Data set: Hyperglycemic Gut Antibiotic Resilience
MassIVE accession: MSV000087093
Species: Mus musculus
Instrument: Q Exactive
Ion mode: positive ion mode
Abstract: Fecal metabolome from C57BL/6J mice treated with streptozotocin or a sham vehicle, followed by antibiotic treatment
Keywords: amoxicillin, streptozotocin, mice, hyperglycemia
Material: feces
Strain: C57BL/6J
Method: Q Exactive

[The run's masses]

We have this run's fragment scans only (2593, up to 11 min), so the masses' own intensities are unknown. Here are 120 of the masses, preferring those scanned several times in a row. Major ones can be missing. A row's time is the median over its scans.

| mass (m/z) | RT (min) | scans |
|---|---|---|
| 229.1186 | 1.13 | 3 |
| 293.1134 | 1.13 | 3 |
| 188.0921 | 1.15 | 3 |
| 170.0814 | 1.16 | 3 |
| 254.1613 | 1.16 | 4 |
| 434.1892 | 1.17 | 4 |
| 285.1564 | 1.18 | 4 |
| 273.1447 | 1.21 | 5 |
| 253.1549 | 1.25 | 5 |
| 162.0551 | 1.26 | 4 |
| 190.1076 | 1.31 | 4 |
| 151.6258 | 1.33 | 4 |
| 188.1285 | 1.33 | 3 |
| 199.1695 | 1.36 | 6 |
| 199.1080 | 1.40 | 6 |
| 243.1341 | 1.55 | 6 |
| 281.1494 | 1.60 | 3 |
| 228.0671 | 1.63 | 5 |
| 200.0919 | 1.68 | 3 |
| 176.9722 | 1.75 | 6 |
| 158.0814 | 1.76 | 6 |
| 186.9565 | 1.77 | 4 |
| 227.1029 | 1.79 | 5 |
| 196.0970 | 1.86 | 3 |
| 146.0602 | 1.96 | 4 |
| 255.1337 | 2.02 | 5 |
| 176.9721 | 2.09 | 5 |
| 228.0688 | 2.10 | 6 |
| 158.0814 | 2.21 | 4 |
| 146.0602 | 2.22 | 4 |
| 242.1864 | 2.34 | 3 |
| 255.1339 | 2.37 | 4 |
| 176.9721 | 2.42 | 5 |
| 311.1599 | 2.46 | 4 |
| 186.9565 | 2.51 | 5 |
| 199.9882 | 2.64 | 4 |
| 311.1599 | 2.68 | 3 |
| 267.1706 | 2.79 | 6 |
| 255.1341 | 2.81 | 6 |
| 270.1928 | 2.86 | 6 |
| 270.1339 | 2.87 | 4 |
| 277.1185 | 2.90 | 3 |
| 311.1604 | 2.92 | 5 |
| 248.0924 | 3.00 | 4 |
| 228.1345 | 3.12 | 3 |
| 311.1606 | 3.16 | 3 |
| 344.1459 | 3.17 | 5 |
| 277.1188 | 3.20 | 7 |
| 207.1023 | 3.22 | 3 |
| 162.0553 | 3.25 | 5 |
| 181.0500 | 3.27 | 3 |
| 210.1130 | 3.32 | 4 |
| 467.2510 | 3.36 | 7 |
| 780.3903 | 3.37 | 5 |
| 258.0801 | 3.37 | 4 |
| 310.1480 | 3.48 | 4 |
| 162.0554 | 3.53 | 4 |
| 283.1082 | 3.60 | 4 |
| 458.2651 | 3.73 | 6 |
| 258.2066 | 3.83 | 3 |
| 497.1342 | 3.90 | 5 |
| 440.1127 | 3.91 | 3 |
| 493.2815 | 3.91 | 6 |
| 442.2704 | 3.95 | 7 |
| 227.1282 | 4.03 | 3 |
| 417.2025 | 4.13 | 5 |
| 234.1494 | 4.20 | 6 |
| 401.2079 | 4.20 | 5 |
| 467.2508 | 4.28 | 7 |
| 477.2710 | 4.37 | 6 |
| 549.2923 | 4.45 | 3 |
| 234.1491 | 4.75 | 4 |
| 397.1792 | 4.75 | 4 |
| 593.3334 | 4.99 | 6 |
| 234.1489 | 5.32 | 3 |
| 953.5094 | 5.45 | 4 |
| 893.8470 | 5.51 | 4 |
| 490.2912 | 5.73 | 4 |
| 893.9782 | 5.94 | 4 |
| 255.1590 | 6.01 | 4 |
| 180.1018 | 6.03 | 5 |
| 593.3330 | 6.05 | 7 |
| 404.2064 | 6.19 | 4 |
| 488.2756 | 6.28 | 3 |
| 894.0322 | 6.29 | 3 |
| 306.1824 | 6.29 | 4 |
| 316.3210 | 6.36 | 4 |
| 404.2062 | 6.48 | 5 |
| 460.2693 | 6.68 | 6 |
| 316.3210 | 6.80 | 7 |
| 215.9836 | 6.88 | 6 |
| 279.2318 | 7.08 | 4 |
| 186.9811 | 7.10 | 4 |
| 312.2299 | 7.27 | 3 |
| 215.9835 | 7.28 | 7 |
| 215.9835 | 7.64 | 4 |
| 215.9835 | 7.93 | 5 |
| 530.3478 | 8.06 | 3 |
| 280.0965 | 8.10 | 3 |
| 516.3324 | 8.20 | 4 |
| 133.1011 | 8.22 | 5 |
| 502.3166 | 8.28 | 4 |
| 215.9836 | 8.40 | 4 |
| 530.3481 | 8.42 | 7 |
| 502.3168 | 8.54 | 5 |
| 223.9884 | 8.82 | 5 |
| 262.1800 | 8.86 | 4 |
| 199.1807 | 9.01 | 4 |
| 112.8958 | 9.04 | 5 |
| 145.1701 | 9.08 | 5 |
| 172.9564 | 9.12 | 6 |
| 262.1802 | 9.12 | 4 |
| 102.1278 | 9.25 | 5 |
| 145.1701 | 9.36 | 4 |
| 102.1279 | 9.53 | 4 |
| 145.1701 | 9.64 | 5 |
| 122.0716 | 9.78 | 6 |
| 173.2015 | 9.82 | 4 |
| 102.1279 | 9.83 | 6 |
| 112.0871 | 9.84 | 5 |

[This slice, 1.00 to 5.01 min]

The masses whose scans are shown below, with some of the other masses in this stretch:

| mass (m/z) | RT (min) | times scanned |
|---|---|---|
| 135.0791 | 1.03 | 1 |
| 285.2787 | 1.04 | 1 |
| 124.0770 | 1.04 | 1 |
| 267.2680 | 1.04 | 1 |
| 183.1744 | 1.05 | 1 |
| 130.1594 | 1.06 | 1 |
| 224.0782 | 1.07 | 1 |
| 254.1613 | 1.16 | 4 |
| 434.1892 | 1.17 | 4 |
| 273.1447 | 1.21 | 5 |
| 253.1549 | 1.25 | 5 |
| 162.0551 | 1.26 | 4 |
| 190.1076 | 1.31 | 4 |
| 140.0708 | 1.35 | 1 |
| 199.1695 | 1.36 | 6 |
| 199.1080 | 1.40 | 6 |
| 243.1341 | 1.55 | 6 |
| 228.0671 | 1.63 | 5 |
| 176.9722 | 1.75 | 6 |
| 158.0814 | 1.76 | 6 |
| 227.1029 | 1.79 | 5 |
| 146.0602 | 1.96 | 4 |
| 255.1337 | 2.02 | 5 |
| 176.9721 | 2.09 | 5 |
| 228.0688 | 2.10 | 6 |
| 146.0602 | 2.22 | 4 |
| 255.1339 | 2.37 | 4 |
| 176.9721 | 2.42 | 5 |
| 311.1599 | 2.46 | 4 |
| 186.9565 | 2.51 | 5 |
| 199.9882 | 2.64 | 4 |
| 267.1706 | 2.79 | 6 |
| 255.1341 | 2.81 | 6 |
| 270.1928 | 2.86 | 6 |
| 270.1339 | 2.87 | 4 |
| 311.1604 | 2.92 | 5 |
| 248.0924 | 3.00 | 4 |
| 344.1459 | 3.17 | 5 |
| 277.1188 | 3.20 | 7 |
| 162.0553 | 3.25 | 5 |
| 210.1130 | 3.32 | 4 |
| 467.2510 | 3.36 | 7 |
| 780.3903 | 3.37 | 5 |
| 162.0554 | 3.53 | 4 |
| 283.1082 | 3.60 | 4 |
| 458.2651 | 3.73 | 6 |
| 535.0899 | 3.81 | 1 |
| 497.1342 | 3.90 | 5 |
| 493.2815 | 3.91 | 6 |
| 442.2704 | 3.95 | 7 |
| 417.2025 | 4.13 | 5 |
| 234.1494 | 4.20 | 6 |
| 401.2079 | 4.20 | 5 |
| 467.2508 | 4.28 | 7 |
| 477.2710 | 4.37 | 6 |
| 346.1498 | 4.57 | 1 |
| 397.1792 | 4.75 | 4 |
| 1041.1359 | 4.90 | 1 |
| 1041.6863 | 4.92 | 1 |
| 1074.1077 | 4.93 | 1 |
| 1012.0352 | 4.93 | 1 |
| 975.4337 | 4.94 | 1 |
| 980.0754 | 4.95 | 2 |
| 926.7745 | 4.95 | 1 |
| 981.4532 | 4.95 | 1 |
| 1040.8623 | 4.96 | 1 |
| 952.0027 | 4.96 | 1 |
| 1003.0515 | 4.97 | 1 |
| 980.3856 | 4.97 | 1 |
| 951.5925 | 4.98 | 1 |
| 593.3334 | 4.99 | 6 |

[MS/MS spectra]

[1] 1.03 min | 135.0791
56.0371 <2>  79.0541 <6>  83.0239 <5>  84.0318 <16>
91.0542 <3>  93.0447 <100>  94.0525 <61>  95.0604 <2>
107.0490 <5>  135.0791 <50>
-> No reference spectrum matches. Formula: undetermined. Low-mass fragments fit 107.0490 C7H7O+, 93.0447 C5H5N2+, 79.0541 C6H7+.

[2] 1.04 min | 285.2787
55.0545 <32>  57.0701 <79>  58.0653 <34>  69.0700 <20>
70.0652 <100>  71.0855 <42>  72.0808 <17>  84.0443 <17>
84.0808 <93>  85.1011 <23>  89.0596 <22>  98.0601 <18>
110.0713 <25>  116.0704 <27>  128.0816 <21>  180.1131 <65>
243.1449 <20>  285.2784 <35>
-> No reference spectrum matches. Formula: undetermined. Low-mass fragments fit 89.0596 C4H9O2+, 85.1011 C6H13+, 84.0808 C5H10N+, 84.0443 C4H6NO+, 72.0808 C4H10N+, 71.0855 C5H11+, 70.0652 C4H8N+, 69.0700 C5H9+, 58.0653 C3H8N+, 57.0701 C4H9+, 55.0545 C4H7+. Possible markers: 89.0596 (polyethylene glycol unit), 84.0808 (lysine or pipecolate immonium), 84.0443 (glutamate or glutamine fragment).

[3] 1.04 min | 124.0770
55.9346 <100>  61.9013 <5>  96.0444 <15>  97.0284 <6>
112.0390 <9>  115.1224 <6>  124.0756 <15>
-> Ion C7H10NO+, likely [M+H]+ of C7H9NO; structure open.

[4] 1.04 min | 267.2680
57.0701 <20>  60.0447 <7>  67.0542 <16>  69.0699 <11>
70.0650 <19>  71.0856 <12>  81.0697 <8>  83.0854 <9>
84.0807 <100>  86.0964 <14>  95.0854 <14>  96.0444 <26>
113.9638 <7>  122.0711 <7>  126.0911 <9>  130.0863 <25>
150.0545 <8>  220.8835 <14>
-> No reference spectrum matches. Formula: undetermined. Low-mass fragments fit 95.0854 C7H11+, 83.0854 C6H11+, 81.0697 C6H9+, 71.0856 C5H11+, 69.0699 C5H9+, 67.0542 C5H7+, 60.0447 C2H6NO+, 57.0701 C4H9+.

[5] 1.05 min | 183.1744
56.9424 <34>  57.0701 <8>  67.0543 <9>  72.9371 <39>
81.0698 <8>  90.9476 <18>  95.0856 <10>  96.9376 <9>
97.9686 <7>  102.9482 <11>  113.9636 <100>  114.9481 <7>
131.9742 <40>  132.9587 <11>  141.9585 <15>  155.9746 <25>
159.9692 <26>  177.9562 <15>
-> Ion C12H23O+, likely [M+H]+ of C12H22O; structure open. Much of the strong signal is not assigned to this ion.

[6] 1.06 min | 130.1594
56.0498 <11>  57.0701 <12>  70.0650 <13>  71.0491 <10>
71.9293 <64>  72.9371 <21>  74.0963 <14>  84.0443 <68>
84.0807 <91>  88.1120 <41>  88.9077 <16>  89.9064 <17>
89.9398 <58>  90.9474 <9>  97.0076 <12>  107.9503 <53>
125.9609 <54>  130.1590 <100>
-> Ion formula C8H20N+; adduct and structure open. Much of the strong signal is not assigned to this ion.

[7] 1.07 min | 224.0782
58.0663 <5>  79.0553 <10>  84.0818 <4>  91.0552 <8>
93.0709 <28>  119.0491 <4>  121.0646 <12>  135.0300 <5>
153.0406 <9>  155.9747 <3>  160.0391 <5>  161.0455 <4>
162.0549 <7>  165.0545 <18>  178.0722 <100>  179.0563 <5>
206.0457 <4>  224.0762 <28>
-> Ion C8H10N5O3+, likely [M+H]+ of C8H9N5O3; structure open. This scan alone may not settle the call. (p = 0.91).
Annotated peaks: 135.0300 C5H3N4O+ (C3H7NO2 lost) | 153.0406 C5H5N4O2+ (C3H5NO lost) | 178.0722 C7H8N5O+ (CH2O2 lost) | 179.0563 C7H7N4O2+ (CH3NO lost) | 224.0762 precursor
Possible structures for C8H9N5O3 [M+H]+ (probability): 2-[(6-oxo-1,7-dihydropurin-2-yl)amino]propanoic acid, CC(Nc1nc2nc[nH]c2c(=O)[nH]1)C(=O)O (44%) | CC1(O)Nc2nc3nc[nH]c3c(=O)n2C1O (4%) | none of these (52%)

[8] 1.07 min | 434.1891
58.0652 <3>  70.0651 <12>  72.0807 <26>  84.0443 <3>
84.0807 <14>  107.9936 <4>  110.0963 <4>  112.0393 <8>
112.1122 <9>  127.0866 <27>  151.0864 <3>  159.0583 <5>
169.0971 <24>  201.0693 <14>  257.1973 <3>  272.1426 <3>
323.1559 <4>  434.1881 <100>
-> Ion formula probably C17H32N5O4S2+. (p = 0.64).
Annotated peaks: 58.0652 C3H8N+ | 70.0651 C4H8N+ | 72.0807 C4H10N+ | 84.0443 C4H6NO+ | 84.0807 C5H10N+ | 107.9936 C2H6NS2+ | 110.0963 C7H12N+ | 112.0393 C5H6NO2+ | 112.1122 C7H14N+ | 127.0866 C6H11N2O+ | 151.0864 C8H11N2O+ | 159.0583 C6H11N2OS+ | 169.0971 C8H13N2O2+ | 257.1973 C12H25N4O2+ (C5H7NO2S2 lost) | 272.1426 C12H22N3O2S+ (C5H10N2O2S lost) | 323.1559 C12H27N4O2S2+ (C5H5NO2 lost) | 434.1881 precursor

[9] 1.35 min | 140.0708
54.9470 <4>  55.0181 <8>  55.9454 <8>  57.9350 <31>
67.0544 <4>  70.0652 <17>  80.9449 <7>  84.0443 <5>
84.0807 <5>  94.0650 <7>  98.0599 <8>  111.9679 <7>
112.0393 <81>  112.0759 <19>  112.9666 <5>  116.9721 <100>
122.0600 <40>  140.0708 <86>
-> Ion formula C7H10NO2+; adduct and structure open. (p = 1.00).
Annotated peaks: 55.0181 C3H3O+ (C4H7NO lost) | 67.0544 C5H7+ (C2H3NO2 lost) | 70.0652 C4H8N+ (C3H2O2 lost) | 84.0443 C4H6NO+ (C3H4O lost) | 84.0807 C5H10N+ (C2O2 lost) | 94.0650 C6H8N+ (CH2O2 lost) | 98.0599 C5H8NO+ (C2H2O lost) | 112.0393 C5H6NO2+ (C2H4 lost) | 112.0759 C6H10NO+ (CO lost) | 122.0600 C7H8NO+ (H2O lost) | 140.0708 precursor

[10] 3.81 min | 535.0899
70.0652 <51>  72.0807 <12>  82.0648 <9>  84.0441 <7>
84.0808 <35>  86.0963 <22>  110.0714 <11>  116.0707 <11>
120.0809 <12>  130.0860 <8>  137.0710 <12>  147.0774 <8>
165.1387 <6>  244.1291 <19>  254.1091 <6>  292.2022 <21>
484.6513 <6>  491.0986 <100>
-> Ion formula probably C20H24KN4O9S+. (p = 0.74). Class: Carboxylic acids and derivatives. Another ion of the same compound would help confirm this.
Annotated peaks: 70.0652 C4H8N+ | 72.0807 C4H10N+ | 82.0648 C5H8N+ | 84.0441 C4H6NO+ | 84.0808 C5H10N+ | 86.0963 C5H12N+ | 110.0714 C5H8N3+ | 116.0707 C5H10NO2+ | 120.0809 C8H10N+ | 130.0860 C6H12NO2+ | 137.0710 C7H9N2O+ | 165.1387 C10H17N2+ | 244.1291 C10H18N3O4+ | 491.0986 C19H24KN4O7S+ (CO2 lost)

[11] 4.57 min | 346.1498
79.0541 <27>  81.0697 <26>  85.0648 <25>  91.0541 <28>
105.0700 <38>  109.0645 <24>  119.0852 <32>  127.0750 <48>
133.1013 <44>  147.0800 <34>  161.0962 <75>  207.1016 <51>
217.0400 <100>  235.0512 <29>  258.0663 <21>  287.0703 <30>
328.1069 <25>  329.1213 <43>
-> Ion C15H24NO8+, likely [M+NH4]+ of C15H20O8; structure open. (p = 0.95).
Annotated peaks: 79.0541 C6H7+ | 81.0697 C6H9+ | 85.0648 C5H9O+ | 91.0541 C7H7+ | 105.0700 C8H9+ | 109.0645 C7H9O+ | 119.0852 C9H11+ | 127.0750 C7H11O2+ | 133.1013 C10H13+ | 147.0800 C10H11O+ (C5H13NO7 lost) | 161.0962 C11H13O+ (C4H11NO7 lost) | 207.1016 C12H15O3+ (C3H9NO5 lost)

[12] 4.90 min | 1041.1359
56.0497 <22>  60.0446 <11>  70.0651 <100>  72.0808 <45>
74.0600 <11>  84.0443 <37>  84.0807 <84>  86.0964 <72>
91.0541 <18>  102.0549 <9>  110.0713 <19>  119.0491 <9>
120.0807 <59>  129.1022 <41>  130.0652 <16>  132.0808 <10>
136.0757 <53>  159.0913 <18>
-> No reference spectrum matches. Formula: undetermined. Low-mass fragments fit 159.0913 C10H11N2+, 136.0757 C8H10NO+, 132.0808 C9H10N+, 130.0652 C9H8N+, 129.1022 C6H13N2O+, 120.0807 C8H10N+, 110.0713 C5H8N3+, 102.0549 C4H8NO2+, 91.0541 C7H7+, 86.0964 C5H12N+, 84.0807 C5H10N+, 84.0443 C4H6NO+, 74.0600 C3H8NO+, 72.0808 C4H10N+, 70.0651 C4H8N+, 60.0446 C2H6NO+, 56.0497 C3H6N+. Possible markers: 159.0913 (tryptophan immonium), 136.0757 (tyrosine immonium), 130.0652 (indole methylene).

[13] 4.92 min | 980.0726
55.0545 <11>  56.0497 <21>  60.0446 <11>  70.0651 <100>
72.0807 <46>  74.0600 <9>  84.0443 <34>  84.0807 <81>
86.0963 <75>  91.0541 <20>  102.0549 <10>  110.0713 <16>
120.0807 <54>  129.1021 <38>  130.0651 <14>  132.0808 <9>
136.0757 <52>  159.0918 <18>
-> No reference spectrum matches. Formula: undetermined. Low-mass fragments fit 159.0918 C10H11N2+, 136.0757 C8H10NO+, 132.0808 C9H10N+, 130.0651 C9H8N+, 129.1021 C6H13N2O+, 120.0807 C8H10N+, 110.0713 C5H8N3+, 102.0549 C4H8NO2+, 91.0541 C7H7+, 86.0963 C5H12N+, 84.0807 C5H10N+, 84.0443 C4H6NO+, 74.0600 C3H8NO+, 72.0807 C4H10N+, 70.0651 C4H8N+, 60.0446 C2H6NO+, 56.0497 C3H6N+, 55.0545 C4H7+. Possible markers: 159.0918 (tryptophan immonium), 136.0757 (tyrosine immonium), 120.0807 (phenylalanine immonium).

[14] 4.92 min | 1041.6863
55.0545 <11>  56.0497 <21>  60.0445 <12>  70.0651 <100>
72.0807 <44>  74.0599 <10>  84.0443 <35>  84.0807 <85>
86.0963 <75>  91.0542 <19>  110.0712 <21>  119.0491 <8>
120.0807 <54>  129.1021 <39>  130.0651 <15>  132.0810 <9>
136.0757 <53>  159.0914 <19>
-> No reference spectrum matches. Formula: undetermined. Low-mass fragments fit 159.0914 C10H11N2+, 136.0757 C8H10NO+, 132.0810 C9H10N+, 130.0651 C9H8N+, 129.1021 C6H13N2O+, 120.0807 C8H10N+, 110.0712 C5H8N3+, 91.0542 C7H7+, 86.0963 C5H12N+, 84.0807 C5H10N+, 84.0443 C4H6NO+, 74.0599 C3H8NO+, 72.0807 C4H10N+, 70.0651 C4H8N+, 60.0445 C2H6NO+, 56.0497 C3H6N+, 55.0545 C4H7+. Possible markers: 159.0914 (tryptophan immonium), 136.0757 (tyrosine immonium), 130.0651 (indole methylene).

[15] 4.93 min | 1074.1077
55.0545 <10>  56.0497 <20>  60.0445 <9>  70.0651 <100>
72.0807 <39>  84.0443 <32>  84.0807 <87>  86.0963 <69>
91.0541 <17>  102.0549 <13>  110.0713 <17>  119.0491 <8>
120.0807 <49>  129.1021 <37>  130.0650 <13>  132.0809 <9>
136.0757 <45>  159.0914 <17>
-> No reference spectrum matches. Formula: undetermined. Low-mass fragments fit 159.0914 C10H11N2+, 136.0757 C8H10NO+, 132.0809 C9H10N+, 130.0650 C9H8N+, 129.1021 C6H13N2O+, 120.0807 C8H10N+, 110.0713 C5H8N3+, 102.0549 C4H8NO2+, 91.0541 C7H7+, 86.0963 C5H12N+, 84.0807 C5H10N+, 84.0443 C4H6NO+, 72.0807 C4H10N+, 70.0651 C4H8N+, 60.0445 C2H6NO+, 56.0497 C3H6N+, 55.0545 C4H7+. Possible markers: 159.0914 (tryptophan immonium), 136.0757 (tyrosine immonium), 120.0807 (phenylalanine immonium).

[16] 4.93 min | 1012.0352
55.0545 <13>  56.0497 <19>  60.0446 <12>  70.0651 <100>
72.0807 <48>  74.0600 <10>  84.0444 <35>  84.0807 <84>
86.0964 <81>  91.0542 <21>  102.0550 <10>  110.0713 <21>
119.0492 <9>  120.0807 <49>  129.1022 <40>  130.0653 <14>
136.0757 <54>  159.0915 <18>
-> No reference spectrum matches. Formula: undetermined. Low-mass fragments fit 159.0915 C10H11N2+, 136.0757 C8H10NO+, 130.0653 C9H8N+, 129.1022 C6H13N2O+, 120.0807 C8H10N+, 110.0713 C5H8N3+, 102.0550 C4H8NO2+, 91.0542 C7H7+, 86.0964 C5H12N+, 84.0807 C5H10N+, 84.0444 C4H6NO+, 74.0600 C3H8NO+, 72.0807 C4H10N+, 70.0651 C4H8N+, 60.0446 C2H6NO+, 56.0497 C3H6N+, 55.0545 C4H7+. Possible markers: 159.0915 (tryptophan immonium), 136.0757 (tyrosine immonium), 120.0807 (phenylalanine immonium).

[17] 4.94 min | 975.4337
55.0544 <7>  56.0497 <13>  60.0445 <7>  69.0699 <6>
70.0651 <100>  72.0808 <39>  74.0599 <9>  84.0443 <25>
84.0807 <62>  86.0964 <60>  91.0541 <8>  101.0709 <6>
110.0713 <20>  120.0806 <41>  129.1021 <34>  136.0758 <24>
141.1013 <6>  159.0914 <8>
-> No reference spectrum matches. Formula: undetermined. Low-mass fragments fit 159.0914 C10H11N2+, 136.0758 C8H10NO+, 129.1021 C6H13N2O+, 120.0806 C8H10N+, 110.0713 C5H8N3+, 101.0709 C4H9N2O+, 91.0541 C7H7+, 86.0964 C5H12N+, 84.0807 C5H10N+, 84.0443 C4H6NO+, 74.0599 C3H8NO+, 72.0808 C4H10N+, 70.0651 C4H8N+, 69.0699 C5H9+, 60.0445 C2H6NO+, 56.0497 C3H6N+, 55.0544 C4H7+. Possible markers: 136.0758 (tyrosine immonium), 120.0806 (phenylalanine immonium), 110.0713 (histidine immonium).

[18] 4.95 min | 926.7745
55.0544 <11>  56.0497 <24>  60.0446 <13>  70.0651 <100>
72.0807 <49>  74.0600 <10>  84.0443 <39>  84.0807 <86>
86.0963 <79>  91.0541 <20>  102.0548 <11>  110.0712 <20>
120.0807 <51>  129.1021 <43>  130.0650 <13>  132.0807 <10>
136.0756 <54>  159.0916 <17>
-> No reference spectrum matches. Formula: undetermined. Low-mass fragments fit 159.0916 C10H11N2+, 136.0756 C8H10NO+, 132.0807 C9H10N+, 130.0650 C9H8N+, 129.1021 C6H13N2O+, 120.0807 C8H10N+, 110.0712 C5H8N3+, 102.0548 C4H8NO2+, 91.0541 C7H7+, 86.0963 C5H12N+, 84.0807 C5H10N+, 84.0443 C4H6NO+, 74.0600 C3H8NO+, 72.0807 C4H10N+, 70.0651 C4H8N+, 60.0446 C2H6NO+, 56.0497 C3H6N+, 55.0544 C4H7+. Possible markers: 159.0916 (tryptophan immonium), 136.0756 (tyrosine immonium), 120.0807 (phenylalanine immonium).

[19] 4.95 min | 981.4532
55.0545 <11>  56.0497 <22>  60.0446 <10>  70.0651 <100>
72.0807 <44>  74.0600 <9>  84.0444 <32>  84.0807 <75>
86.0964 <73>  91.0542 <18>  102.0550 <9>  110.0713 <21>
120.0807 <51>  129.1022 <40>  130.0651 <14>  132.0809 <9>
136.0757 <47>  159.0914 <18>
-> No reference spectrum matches. Formula: undetermined. Low-mass fragments fit 159.0914 C10H11N2+, 136.0757 C8H10NO+, 132.0809 C9H10N+, 130.0651 C9H8N+, 129.1022 C6H13N2O+, 120.0807 C8H10N+, 110.0713 C5H8N3+, 102.0550 C4H8NO2+, 91.0542 C7H7+, 86.0964 C5H12N+, 84.0807 C5H10N+, 84.0444 C4H6NO+, 74.0600 C3H8NO+, 72.0807 C4H10N+, 70.0651 C4H8N+, 60.0446 C2H6NO+, 56.0497 C3H6N+, 55.0545 C4H7+. Possible markers: 159.0914 (tryptophan immonium), 136.0757 (tyrosine immonium), 120.0807 (phenylalanine immonium).

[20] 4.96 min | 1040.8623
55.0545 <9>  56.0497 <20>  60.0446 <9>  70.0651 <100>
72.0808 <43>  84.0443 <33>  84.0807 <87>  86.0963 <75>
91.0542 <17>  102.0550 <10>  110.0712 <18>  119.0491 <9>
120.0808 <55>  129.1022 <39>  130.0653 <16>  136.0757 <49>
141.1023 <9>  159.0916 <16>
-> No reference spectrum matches. Formula: undetermined. Low-mass fragments fit 159.0916 C10H11N2+, 141.1023 C7H13N2O+, 136.0757 C8H10NO+, 130.0653 C9H8N+, 129.1022 C6H13N2O+, 120.0808 C8H10N+, 110.0712 C5H8N3+, 102.0550 C4H8NO2+, 91.0542 C7H7+, 86.0963 C5H12N+, 84.0807 C5H10N+, 84.0443 C4H6NO+, 72.0808 C4H10N+, 70.0651 C4H8N+, 60.0446 C2H6NO+, 56.0497 C3H6N+, 55.0545 C4H7+. Possible markers: 159.0916 (tryptophan immonium), 136.0757 (tyrosine immonium), 130.0653 (indole methylene).

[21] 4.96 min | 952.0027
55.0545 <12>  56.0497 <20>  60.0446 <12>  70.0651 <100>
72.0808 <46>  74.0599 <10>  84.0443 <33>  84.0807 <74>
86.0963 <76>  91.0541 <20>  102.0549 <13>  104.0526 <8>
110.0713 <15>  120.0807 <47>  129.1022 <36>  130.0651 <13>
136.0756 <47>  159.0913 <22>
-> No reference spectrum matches. Formula: undetermined. Low-mass fragments fit 159.0913 C10H11N2+, 136.0756 C8H10NO+, 130.0651 C9H8N+, 129.1022 C6H13N2O+, 120.0807 C8H10N+, 110.0713 C5H8N3+, 102.0549 C4H8NO2+, 91.0541 C7H7+, 86.0963 C5H12N+, 84.0807 C5H10N+, 84.0443 C4H6NO+, 74.0599 C3H8NO+, 72.0808 C4H10N+, 70.0651 C4H8N+, 60.0446 C2H6NO+, 56.0497 C3H6N+, 55.0545 C4H7+. Possible markers: 159.0913 (tryptophan immonium), 136.0756 (tyrosine immonium), 120.0807 (phenylalanine immonium).

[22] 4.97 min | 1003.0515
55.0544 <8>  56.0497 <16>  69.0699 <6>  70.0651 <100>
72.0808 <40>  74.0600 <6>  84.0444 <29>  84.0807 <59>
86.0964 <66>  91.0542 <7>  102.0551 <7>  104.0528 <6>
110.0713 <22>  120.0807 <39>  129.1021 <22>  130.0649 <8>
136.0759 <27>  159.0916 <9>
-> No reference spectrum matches. Formula: undetermined. Low-mass fragments fit 159.0916 C10H11N2+, 136.0759 C8H10NO+, 130.0649 C9H8N+, 129.1021 C6H13N2O+, 120.0807 C8H10N+, 110.0713 C5H8N3+, 102.0551 C4H8NO2+, 91.0542 C7H7+, 86.0964 C5H12N+, 84.0807 C5H10N+, 84.0444 C4H6NO+, 74.0600 C3H8NO+, 72.0808 C4H10N+, 70.0651 C4H8N+, 69.0699 C5H9+, 56.0497 C3H6N+, 55.0544 C4H7+. Possible markers: 136.0759 (tyrosine immonium), 120.0807 (phenylalanine immonium), 110.0713 (histidine immonium).

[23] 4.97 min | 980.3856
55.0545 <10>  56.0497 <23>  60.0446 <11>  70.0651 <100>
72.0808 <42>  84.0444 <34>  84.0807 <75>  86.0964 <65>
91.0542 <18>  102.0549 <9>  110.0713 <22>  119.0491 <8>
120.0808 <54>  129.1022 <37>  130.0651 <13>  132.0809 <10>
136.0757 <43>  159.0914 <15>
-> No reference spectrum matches. Formula: undetermined. Low-mass fragments fit 159.0914 C10H11N2+, 136.0757 C8H10NO+, 132.0809 C9H10N+, 130.0651 C9H8N+, 129.1022 C6H13N2O+, 120.0808 C8H10N+, 110.0713 C5H8N3+, 102.0549 C4H8NO2+, 91.0542 C7H7+, 86.0964 C5H12N+, 84.0807 C5H10N+, 84.0444 C4H6NO+, 72.0808 C4H10N+, 70.0651 C4H8N+, 60.0446 C2H6NO+, 56.0497 C3H6N+, 55.0545 C4H7+. Possible markers: 159.0914 (tryptophan immonium), 136.0757 (tyrosine immonium), 120.0808 (phenylalanine immonium).

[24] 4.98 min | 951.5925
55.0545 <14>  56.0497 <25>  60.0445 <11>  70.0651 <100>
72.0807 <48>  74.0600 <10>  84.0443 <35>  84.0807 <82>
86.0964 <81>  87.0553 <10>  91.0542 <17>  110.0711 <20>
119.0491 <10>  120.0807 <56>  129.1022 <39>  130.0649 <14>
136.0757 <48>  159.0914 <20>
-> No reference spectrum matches. Formula: undetermined. Low-mass fragments fit 159.0914 C10H11N2+, 136.0757 C8H10NO+, 130.0649 C9H8N+, 129.1022 C6H13N2O+, 120.0807 C8H10N+, 110.0711 C5H8N3+, 91.0542 C7H7+, 87.0553 C3H7N2O+, 86.0964 C5H12N+, 84.0807 C5H10N+, 84.0443 C4H6NO+, 74.0600 C3H8NO+, 72.0807 C4H10N+, 70.0651 C4H8N+, 60.0445 C2H6NO+, 56.0497 C3H6N+, 55.0545 C4H7+. Possible markers: 159.0914 (tryptophan immonium), 136.0757 (tyrosine immonium), 120.0807 (phenylalanine immonium).

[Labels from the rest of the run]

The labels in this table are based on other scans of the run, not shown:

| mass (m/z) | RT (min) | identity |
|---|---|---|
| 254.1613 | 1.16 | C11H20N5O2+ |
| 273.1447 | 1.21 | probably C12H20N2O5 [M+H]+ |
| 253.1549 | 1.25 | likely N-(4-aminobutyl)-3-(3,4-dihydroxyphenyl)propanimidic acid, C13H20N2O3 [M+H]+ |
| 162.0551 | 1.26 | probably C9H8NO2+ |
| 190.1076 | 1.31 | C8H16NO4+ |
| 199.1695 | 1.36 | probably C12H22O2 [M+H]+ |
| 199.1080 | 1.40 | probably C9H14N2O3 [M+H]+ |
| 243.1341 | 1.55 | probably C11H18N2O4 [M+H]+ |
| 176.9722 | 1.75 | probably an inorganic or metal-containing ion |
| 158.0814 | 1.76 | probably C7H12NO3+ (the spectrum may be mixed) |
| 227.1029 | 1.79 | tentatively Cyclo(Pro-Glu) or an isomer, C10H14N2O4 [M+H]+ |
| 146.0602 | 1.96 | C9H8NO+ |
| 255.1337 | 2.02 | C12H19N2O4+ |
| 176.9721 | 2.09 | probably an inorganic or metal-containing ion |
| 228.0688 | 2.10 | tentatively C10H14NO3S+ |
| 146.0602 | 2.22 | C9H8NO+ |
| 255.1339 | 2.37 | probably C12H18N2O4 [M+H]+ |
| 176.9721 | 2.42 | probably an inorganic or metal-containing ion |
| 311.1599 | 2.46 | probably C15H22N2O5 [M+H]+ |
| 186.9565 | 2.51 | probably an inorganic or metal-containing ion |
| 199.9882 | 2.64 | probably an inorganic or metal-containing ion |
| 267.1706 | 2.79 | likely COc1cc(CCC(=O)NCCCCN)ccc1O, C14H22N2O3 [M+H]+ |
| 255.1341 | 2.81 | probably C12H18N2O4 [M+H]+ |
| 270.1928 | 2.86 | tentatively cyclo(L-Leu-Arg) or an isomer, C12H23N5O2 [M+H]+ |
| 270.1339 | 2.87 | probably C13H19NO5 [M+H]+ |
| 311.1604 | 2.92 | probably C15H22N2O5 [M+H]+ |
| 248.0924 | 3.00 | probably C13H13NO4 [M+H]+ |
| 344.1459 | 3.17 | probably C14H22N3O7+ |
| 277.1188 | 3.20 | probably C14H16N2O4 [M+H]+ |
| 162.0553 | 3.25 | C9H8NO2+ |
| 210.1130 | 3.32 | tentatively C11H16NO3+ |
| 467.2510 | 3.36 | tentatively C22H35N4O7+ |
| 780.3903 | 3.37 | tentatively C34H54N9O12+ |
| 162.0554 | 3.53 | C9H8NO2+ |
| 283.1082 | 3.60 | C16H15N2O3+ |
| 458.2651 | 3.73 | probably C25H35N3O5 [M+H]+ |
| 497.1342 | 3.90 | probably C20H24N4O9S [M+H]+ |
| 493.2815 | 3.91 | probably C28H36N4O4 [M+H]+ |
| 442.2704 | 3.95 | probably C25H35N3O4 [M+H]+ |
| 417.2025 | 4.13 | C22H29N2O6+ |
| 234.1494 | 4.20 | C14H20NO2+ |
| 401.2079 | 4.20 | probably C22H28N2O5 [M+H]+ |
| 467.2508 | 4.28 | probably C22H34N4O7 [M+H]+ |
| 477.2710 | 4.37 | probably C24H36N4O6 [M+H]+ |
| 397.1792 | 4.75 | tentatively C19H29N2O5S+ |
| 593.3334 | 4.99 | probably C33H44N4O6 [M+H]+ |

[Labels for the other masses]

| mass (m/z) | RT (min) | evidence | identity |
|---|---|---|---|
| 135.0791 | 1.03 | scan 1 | unassigned |
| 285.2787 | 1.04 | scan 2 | unassigned |
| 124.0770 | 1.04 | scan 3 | probably C7H9NO [M+H]+ |
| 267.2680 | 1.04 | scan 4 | unassigned |
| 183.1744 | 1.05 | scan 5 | probably C12H22O [M+H]+ (the spectrum may be mixed) |
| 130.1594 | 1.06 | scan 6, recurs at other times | probably C8H20N+ (the spectrum may be mixed) (perhaps background, or a peak's tail) |
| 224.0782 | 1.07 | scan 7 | probably C8H9N5O3 [M+H]+ |
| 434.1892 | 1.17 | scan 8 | tentatively C17H32N5O4S2+ |
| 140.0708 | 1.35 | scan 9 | C7H10NO2+ |
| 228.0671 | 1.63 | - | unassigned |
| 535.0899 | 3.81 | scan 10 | tentatively C20H24KN4O9S+ |
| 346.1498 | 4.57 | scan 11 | probably C15H20O8 [M+NH4]+ |
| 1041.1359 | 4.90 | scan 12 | unassigned |
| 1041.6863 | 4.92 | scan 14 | unassigned |
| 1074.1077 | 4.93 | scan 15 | unassigned |
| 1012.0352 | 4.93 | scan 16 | unassigned |
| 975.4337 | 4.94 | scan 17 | unassigned |
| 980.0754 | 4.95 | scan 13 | unassigned |
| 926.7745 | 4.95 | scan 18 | unassigned |
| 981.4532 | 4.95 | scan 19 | unassigned |
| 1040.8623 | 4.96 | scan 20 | unassigned |
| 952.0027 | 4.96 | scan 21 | unassigned |
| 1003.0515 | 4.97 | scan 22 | unassigned |
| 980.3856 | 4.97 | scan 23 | unassigned |
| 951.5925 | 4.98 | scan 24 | unassigned |